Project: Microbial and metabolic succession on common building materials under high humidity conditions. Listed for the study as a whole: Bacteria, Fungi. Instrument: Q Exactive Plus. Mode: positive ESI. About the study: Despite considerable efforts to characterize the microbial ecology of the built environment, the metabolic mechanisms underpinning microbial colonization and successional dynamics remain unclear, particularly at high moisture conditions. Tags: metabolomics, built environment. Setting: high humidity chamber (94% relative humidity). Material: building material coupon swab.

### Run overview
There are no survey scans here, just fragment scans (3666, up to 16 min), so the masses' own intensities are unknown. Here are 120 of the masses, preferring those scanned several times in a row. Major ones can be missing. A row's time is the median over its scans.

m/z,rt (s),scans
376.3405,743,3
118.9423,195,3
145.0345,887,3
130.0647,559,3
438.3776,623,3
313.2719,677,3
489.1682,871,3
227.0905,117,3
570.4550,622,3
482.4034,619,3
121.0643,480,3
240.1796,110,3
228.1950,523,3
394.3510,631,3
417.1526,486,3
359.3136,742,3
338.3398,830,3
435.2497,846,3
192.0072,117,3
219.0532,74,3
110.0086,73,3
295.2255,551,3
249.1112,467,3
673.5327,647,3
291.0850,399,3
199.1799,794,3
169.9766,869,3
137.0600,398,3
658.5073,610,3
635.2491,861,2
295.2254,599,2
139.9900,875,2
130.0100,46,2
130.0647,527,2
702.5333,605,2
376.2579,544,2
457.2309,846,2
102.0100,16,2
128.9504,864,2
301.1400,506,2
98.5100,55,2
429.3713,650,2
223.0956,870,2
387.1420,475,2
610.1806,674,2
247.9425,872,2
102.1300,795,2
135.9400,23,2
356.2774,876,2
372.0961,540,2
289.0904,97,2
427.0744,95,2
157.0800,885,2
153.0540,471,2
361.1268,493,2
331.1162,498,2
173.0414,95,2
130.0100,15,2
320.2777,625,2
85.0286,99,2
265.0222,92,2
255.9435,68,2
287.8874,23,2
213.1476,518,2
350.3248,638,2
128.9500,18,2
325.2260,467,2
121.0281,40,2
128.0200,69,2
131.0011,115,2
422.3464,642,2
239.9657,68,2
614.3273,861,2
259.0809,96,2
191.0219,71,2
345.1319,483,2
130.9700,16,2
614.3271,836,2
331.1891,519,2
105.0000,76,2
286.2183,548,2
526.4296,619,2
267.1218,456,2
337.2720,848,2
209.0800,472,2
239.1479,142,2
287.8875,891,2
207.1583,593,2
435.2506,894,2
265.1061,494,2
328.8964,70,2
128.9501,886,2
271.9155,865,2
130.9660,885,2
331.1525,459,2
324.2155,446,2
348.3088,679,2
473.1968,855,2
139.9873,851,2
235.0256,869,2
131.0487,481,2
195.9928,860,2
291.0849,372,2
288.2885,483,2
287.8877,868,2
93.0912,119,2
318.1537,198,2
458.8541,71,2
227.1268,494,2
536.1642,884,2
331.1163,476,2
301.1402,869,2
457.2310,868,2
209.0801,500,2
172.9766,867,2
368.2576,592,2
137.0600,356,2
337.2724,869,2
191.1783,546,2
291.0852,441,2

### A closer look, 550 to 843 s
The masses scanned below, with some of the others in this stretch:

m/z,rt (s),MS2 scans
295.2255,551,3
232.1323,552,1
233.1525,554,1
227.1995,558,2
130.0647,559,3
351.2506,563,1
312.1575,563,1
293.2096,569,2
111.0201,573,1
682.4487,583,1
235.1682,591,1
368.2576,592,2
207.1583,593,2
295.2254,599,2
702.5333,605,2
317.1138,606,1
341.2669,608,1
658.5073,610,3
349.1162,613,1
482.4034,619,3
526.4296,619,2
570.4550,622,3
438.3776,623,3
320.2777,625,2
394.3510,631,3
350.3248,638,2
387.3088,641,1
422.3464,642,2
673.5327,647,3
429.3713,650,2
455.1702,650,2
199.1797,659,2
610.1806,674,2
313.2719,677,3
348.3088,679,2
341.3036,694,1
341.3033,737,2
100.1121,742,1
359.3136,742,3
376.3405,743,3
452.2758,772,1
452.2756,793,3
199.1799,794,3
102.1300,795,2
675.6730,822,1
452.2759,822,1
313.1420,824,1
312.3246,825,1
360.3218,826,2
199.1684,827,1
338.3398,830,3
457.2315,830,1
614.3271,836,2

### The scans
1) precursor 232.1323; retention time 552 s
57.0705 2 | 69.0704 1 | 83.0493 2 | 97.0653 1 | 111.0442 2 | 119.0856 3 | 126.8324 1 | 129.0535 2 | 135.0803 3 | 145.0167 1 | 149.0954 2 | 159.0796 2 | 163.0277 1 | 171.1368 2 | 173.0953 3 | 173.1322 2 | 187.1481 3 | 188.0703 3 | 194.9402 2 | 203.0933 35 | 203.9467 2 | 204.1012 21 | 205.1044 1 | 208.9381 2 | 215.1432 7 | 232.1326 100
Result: Likely formula C14H17NO2 ([M+H]+, ion C14H18NO2+). Confidence 0.97.
Peak assignments:
  57.0705: C4H9+
  83.0493: C5H7O+
  111.0442: C6H7O2+
  119.0856: C9H11+
  135.0803: C9H11O+ (loss of C5H7NO)
  149.0954: C10H13O+ (loss of C4H5NO)
  159.0796: C11H11O+ (loss of C3H7NO)
  173.0953: C12H13O+ (loss of C2H5NO)
  173.1322: C13H17+ (loss of CHNO2)
  188.0703: C11H10NO2+ (loss of C3H8)
  203.0933: C12H13NO2+•
  204.1012: C12H14NO2+ (loss of C2H4)
  232.1326: precursor
Structure candidates for C14H17NO2 [M+H]+, most likely first:
  7-Diethylamino-4-methylcoumarin, CCN(CC)c1ccc2c(C)cc(=O)oc2c1, p=0.29
  not listed, p=0.71

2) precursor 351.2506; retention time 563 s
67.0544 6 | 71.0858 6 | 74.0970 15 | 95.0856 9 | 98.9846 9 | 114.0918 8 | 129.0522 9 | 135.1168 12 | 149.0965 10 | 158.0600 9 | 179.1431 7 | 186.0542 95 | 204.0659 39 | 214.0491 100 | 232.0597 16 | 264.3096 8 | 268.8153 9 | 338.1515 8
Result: The ion is C21H35O4+. A better scan would help confirm this. Much of the strong signal is not assigned to this ion.

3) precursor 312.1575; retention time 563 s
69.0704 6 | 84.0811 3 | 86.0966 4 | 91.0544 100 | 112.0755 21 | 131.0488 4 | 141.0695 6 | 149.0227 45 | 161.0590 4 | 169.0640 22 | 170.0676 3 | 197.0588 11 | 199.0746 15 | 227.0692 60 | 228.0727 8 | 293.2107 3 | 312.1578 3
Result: Likely formula C19H21NO3 ([M+H]+, ion C19H22NO3+). Confidence 0.99. Class: Benzodioxoles.
Peak assignments:
  69.0704: C5H9+
  91.0544: C7H7+
  112.0755: C6H10NO+
  141.0695: C11H9+
  149.0227: C8H5O3+
  169.0640: C12H9O+
  197.0588: C13H9O2+
  199.0746: C13H11O2+
  227.0692: C14H11O3+ (loss of C5H11N)
  312.1578: precursor
Structure candidates for C19H21NO3 [M+H]+, most likely first:
  Piperettine, O=C(C=CC=CC=Cc1ccc2c(c1)OCO2)N1CCCCC1, p=0.48
  not listed, p=0.52

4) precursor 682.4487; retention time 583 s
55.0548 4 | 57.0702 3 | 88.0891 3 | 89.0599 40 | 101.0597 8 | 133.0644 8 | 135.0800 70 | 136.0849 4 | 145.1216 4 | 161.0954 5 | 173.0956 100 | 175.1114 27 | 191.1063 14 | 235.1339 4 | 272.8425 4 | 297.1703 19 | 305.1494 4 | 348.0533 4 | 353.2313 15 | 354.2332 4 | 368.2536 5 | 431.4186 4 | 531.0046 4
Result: Small ions: 101.0597 C5H9O2+, 89.0599 C4H9O2+. Often a marker: 89.0599 (polyethylene glycol unit); isomers are possible.

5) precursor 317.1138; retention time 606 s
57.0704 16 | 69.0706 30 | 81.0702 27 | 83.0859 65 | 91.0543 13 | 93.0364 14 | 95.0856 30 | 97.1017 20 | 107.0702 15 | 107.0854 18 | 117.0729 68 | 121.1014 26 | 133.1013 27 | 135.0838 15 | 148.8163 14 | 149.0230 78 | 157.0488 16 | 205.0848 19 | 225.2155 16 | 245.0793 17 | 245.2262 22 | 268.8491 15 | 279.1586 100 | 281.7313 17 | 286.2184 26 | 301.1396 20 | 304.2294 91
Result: Tentative composition C16H22KO4+. Much of the strong signal is not assigned to this ion.

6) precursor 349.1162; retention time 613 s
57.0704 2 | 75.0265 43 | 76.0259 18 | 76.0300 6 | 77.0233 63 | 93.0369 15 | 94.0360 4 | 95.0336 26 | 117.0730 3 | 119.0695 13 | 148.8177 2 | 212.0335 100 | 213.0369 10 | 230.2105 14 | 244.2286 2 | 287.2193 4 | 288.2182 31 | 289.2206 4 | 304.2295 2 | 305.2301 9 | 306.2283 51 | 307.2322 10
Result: Small ions: 119.0695 C5H11O3+, 77.0233 C2H5O3+.

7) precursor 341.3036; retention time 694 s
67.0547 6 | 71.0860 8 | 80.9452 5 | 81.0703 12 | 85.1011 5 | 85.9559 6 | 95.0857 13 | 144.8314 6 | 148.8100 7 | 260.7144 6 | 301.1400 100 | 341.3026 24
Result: The ion is C21H41O3+. Much of the strong signal is not assigned to this ion.

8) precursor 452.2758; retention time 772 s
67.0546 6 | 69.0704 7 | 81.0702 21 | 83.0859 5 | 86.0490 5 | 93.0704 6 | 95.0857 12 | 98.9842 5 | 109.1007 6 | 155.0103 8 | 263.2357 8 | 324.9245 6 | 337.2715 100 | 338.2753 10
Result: The ion is C21H43NO7P+. Confidence 0.98. Class: Glycerophospholipids.
Peak assignments:
  67.0546: C5H7+
  69.0704: C5H9+
  81.0702: C6H9+
  83.0859: C6H11+
  93.0704: C7H9+
  95.0857: C7H11+
  98.9842: H4O4P+
  109.1007: C8H13+
  155.0103: C3H8O5P+
  263.2357: C18H31O+

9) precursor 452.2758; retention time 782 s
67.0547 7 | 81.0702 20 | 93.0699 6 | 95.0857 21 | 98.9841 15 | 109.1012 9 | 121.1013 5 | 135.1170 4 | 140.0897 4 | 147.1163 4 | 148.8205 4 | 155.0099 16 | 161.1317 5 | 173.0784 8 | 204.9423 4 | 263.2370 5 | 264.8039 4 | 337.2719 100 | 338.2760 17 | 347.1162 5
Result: The ion is C21H43NO7P+. Confidence 0.98. Class: Glycerophospholipids.
Peak assignments:
  67.0547: C5H7+
  81.0702: C6H9+
  93.0699: C7H9+
  95.0857: C7H11+
  98.9841: H4O4P+
  109.1012: C8H13+
  121.1013: C9H13+
  135.1170: C10H15+
  155.0099: C3H8O5P+
  161.1317: C12H17+
  263.2370: C18H31O+

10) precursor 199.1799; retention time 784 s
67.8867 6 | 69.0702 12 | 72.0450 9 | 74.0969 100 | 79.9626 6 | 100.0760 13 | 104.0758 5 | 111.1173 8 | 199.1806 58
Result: Likely formula C11H22N2O ([M+H]+, ion C11H23N2O+). Confidence 0.93. Class: Organic carbonic acids and derivatives.
Peak assignments:
  69.0702: C5H9+
  72.0450: C3H6NO+
  74.0969: C4H12N+
  100.0760: C5H10NO+ (loss of C6H13N)
  111.1173: C8H15+ (loss of C3H8N2O)
  199.1806: precursor
Structure candidates for C11H22N2O [M+H]+, most likely first:
  3-cyclohexyl-1,1-diethylurea, CCN(CC)C(=O)NC1CCCCC1, p=0.20
  not listed, p=0.80

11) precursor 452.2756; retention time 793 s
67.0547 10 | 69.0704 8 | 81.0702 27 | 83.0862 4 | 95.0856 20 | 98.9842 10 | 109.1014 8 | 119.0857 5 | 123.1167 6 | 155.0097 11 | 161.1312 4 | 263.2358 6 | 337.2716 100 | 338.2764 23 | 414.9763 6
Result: The ion is C21H43NO7P+. Confidence 0.98. Class: Glycerophospholipids.
Peak assignments:
  67.0547: C5H7+
  69.0704: C5H9+
  81.0702: C6H9+
  83.0862: C6H11+
  95.0856: C7H11+
  98.9842: H4O4P+
  109.1014: C8H13+
  119.0857: C9H11+
  123.1167: C9H15+
  155.0097: C3H8O5P+
  161.1312: C12H17+
  263.2358: C18H31O+

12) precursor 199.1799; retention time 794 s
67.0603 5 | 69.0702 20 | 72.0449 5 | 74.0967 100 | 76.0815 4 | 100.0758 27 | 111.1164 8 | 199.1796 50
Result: Likely formula C11H22N2O ([M+H]+, ion C11H23N2O+). Confidence 0.94. Class: Organic carbonic acids and derivatives.
Peak assignments:
  69.0702: C5H9+
  72.0449: C3H6NO+
  74.0967: C4H12N+
  100.0758: C5H10NO+ (loss of C6H13N)
  111.1164: C8H15+ (loss of C3H8N2O)
  199.1796: precursor
Structure candidates for C11H22N2O [M+H]+, most likely first:
  3-cyclohexyl-1,1-diethylurea, CCN(CC)C(=O)NC1CCCCC1, p=0.20
  not listed, p=0.80

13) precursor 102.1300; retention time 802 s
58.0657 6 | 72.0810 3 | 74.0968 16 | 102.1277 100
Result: Likely formula C6H15N ([M+H]+, ion C6H16N+). Confidence 0.90. Class: Organonitrogen compounds.
Peak assignments:
  58.0657: C3H8N+ (loss of C3H8)
  72.0810: C4H10N+ (loss of C2H6)
  74.0968: C4H12N+ (loss of C2H4)
  102.1277: precursor
Structure candidates for C6H15N [M+H]+, most likely first:
  Triethylamine, CCN(CC)CC, p=0.33
  hexylamine, CCCCCCN, p=0.23
  methanidyl(pentan-2-yl)azanium, [CH2-][NH2+]C(C)CCC, p=0.06
  N,N-dimethylbutylamine, CCCCN(C)C, p=0.03
  not listed, p=0.35

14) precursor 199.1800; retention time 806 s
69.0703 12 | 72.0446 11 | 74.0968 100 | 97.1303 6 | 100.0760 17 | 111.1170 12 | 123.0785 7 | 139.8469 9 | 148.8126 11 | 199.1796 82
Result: Likely formula C11H22N2O ([M+H]+, ion C11H23N2O+). Confidence 0.92. Class: Organic carbonic acids and derivatives.
Peak assignments:
  69.0703: C5H9+
  72.0446: C3H6NO+
  74.0968: C4H12N+
  100.0760: C5H10NO+ (loss of C6H13N)
  111.1170: C8H15+ (loss of C3H8N2O)
  199.1796: precursor
Structure candidates for C11H22N2O [M+H]+, most likely first:
  3-cyclohexyl-1,1-diethylurea, CCN(CC)C(=O)NC1CCCCC1, p=0.20
  not listed, p=0.80

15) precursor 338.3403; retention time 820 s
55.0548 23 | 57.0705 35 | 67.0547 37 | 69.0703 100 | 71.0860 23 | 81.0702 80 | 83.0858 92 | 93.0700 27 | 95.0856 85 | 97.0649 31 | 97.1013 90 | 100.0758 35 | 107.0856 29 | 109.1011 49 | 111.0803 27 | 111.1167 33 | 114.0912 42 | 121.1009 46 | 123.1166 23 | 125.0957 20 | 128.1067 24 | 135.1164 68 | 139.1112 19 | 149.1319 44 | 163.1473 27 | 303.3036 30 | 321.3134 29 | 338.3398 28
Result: The ion is C22H44NO+. Confidence 1.00. Class: Fatty Acyls. Possibly formed in the source.
Peak assignments:
  55.0548: C4H7+
  57.0705: C4H9+
  67.0547: C5H7+
  69.0703: C5H9+
  71.0860: C5H11+
  81.0702: C6H9+
  83.0858: C6H11+
  93.0700: C7H9+
  95.0856: C7H11+
  97.0649: C6H9O+
  97.1013: C7H13+
  100.0758: C5H10NO+
  107.0856: C8H11+
  109.1011: C8H13+
  111.0803: C7H11O+
  111.1167: C8H15+
  114.0912: C6H12NO+
  121.1009: C9H13+
  123.1166: C9H15+
  125.0957: C8H13O+
  128.1067: C7H14NO+
  135.1164: C10H15+
  139.1112: C9H15O+
  149.1319: C11H17+
  163.1473: C12H19+
  303.3036: C22H39+ (loss of H2O + NH3)
  321.3134: C22H41O+ (loss of NH3)
  338.3398: precursor

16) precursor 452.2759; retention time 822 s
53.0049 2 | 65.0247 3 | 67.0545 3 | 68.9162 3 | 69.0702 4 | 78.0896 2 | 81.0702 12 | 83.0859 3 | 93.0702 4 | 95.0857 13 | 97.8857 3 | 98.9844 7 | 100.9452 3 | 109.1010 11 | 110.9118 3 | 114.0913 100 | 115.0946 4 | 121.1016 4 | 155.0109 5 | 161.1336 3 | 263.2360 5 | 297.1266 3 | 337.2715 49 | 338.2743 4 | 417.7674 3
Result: The ion is C21H43NO7P+. Confidence 0.92.
Peak assignments:
  81.0702: C6H9+
  95.0857: C7H11+
  98.9844: H4O4P+
  109.1010: C8H13+
  155.0109: C3H8O5P+
  263.2360: C18H31O+

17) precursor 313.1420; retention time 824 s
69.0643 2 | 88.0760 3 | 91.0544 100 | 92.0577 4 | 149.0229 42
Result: [M+H]+ of C19H20O4: Benzyl butyl phthalate, CCCCOC(=O)c1ccccc1C(=O)OCc1ccccc1, or an isomer much like it. Confidence 0.98. Class: Benzene and substituted derivatives.
Peak assignments:
  91.0544: C7H7+
  149.0229: C8H5O3+
Structure candidates for C19H20O4 [M+H]+, most likely first:
  Benzyl butyl phthalate, CCCCOC(=O)c1ccccc1C(=O)OCc1ccccc1, p=0.48
  not listed, p=0.52

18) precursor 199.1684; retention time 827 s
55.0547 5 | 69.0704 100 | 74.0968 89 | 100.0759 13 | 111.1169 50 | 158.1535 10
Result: Likely formula C12H22O2 ([M+H]+, ion C12H23O2+). Confidence 0.97.
Peak assignments:
  55.0547: C4H7+
  69.0704: C5H9+
  111.1169: C8H15+ (loss of C4H8O2)

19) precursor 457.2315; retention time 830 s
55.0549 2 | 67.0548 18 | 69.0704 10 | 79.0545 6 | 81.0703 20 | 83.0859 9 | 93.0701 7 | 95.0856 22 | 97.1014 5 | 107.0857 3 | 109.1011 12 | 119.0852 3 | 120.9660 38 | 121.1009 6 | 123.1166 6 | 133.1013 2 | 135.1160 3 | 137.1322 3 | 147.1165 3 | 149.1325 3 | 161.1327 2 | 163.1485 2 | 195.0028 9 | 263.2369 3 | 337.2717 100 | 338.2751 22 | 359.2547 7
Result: Likely the lipid LPA 18:2 (C21H39O7P, [M+Na]+). Confidence 0.89.
Peak assignments:
  67.0548: C5H7+
  69.0704: C5H9+
  79.0545: C6H7+
  81.0703: C6H9+
  83.0859: C6H11+
  93.0701: C7H9+
  95.0856: C7H11+
  97.1014: C7H13+
  109.1011: C8H13+
  121.1009: C9H13+
  123.1166: C9H15+
  195.0028: C3H9NaO6P+
  337.2717: C19H38NaO3+
  359.2547: C21H36NaO3+ (loss of H3PO4)

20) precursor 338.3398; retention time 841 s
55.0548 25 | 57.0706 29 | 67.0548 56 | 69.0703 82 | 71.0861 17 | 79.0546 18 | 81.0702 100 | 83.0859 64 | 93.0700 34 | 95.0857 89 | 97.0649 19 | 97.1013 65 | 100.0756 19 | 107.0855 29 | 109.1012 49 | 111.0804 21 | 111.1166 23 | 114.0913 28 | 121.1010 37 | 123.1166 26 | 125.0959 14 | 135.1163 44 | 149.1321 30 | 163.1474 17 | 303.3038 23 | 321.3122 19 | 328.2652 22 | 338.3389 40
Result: C22H43NO, seen as [M+H]+: FA 22:1 amide. Double-bond position and branching are not determined. (fatty acid amide).
Peak assignments:
  55.0548: C4H7+
  57.0706: C4H9+
  67.0548: C5H7+
  69.0703: C5H9+
  71.0861: C5H11+
  79.0546: C6H7+
  81.0702: C6H9+
  83.0859: C6H11+
  93.0700: C7H9+
  95.0857: C7H11+
  97.0649: C6H9O+
  97.1013: C7H13+
  100.0756: C5H10NO+
  107.0855: C8H11+
  109.1012: C8H13+
  111.0804: C7H11O+
  111.1166: C8H15+
  114.0913: C6H12NO+
  121.1010: C9H13+
  123.1166: C9H15+
  125.0959: C8H13O+
  135.1163: C10H15+
  149.1321: C11H17+
  163.1474: C12H19+
  303.3038: C22H39+ (loss of H2O + NH3)
  338.3389: precursor

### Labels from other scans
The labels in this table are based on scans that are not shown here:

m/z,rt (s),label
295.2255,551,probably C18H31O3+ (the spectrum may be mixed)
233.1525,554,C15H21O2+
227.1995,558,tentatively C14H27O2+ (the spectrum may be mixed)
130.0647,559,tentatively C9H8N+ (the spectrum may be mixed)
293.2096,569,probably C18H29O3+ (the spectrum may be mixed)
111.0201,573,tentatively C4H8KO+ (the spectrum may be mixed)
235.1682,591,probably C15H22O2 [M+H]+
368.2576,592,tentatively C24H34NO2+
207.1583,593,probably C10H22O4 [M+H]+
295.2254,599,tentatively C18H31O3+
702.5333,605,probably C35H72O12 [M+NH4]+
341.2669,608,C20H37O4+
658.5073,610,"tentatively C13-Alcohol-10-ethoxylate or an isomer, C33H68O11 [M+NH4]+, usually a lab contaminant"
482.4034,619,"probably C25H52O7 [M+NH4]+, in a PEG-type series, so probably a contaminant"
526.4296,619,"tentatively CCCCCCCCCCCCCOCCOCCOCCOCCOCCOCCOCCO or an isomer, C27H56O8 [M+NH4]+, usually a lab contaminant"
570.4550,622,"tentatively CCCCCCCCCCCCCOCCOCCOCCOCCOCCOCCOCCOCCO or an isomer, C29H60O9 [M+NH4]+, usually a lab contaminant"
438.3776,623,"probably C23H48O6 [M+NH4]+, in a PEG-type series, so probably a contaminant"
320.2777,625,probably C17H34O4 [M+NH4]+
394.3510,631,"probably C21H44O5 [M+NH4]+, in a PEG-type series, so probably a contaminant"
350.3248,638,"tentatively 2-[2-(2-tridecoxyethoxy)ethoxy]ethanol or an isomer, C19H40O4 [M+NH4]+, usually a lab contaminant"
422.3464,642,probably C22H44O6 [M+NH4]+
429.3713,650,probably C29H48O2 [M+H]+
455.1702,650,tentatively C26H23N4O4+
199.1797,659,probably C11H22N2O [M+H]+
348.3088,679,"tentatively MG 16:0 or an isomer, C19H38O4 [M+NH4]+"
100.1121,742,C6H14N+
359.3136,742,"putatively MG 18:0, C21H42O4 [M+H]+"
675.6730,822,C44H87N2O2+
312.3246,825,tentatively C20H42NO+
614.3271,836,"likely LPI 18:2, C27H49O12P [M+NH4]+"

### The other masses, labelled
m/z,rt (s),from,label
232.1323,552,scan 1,probably C14H17NO2 [M+H]+
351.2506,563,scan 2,probably C21H35O4+ (the spectrum may be mixed)
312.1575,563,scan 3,probably C19H21NO3 [M+H]+
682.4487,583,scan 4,unlabelled
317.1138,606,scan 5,tentatively C16H22KO4+ (the spectrum may be mixed)
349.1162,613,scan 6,unlabelled
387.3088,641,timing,probably [M+H-H2O]+ of the molecule that gives 422.3464 (C22H44O6)
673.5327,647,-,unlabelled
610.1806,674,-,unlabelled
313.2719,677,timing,probably [M+H-H2O]+ of the molecule that gives 348.3088 (tentatively MG 16:0 or an isomer)
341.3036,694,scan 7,probably C21H41O3+ (the spectrum may be mixed)
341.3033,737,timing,probably [M+H-H2O]+ of the molecule that gives 359.3136 (putatively MG 18:0)
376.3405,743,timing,probably [M+NH4]+ of the molecule that gives 359.3136 (putatively MG 18:0)
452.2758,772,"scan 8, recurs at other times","C21H43NO7P+ (perhaps background, or a peak's tail)"
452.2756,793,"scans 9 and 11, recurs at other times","C21H43NO7P+ (perhaps background, or a peak's tail)"
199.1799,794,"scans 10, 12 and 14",probably C11H22N2O [M+H]+
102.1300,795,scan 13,probably C6H15N [M+H]+
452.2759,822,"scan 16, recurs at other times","C21H43NO7P+ (perhaps background, or a peak's tail)"
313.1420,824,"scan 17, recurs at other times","Benzyl butyl phthalate or an isomer, C19H20O4 [M+H]+, usually a lab contaminant (perhaps background, or a peak's tail)"
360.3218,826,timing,"probably [M+Na]+ of the molecule that gives 338.3398 (putatively FA 22:1 amide), usually a lab contaminant"
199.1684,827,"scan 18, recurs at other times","probably C12H22O2 [M+H]+ (perhaps background, or a peak's tail)"
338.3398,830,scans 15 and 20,"putatively FA 22:1 amide, C22H43NO [M+H]+, usually a lab contaminant"
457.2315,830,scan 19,"likely LPA 18:2, C21H39O7P [M+Na]+"

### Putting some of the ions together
- At 642 s, 2 masses probably come from one molecule, C22H44O6: 422.3464 [M+NH4]+ and 387.3088 [M+H-H2O]+.
- At 679 s, 2 masses probably come from one molecule, tentatively MG 16:0 or an isomer (C19H38O4): 348.3088 [M+NH4]+ and 313.2719 [M+H-H2O]+.
- At 742 s, 3 masses probably come from one molecule, putatively MG 18:0 (C21H42O4): 359.3136 [M+H]+, 376.3405 [M+NH4]+ and 341.3033 [M+H-H2O]+.
- At 830 s, 2 masses probably come from one molecule, putatively FA 22:1 amide (C22H43NO), usually a lab contaminant: 338.3398 [M+H]+ and 360.3218 [M+Na]+.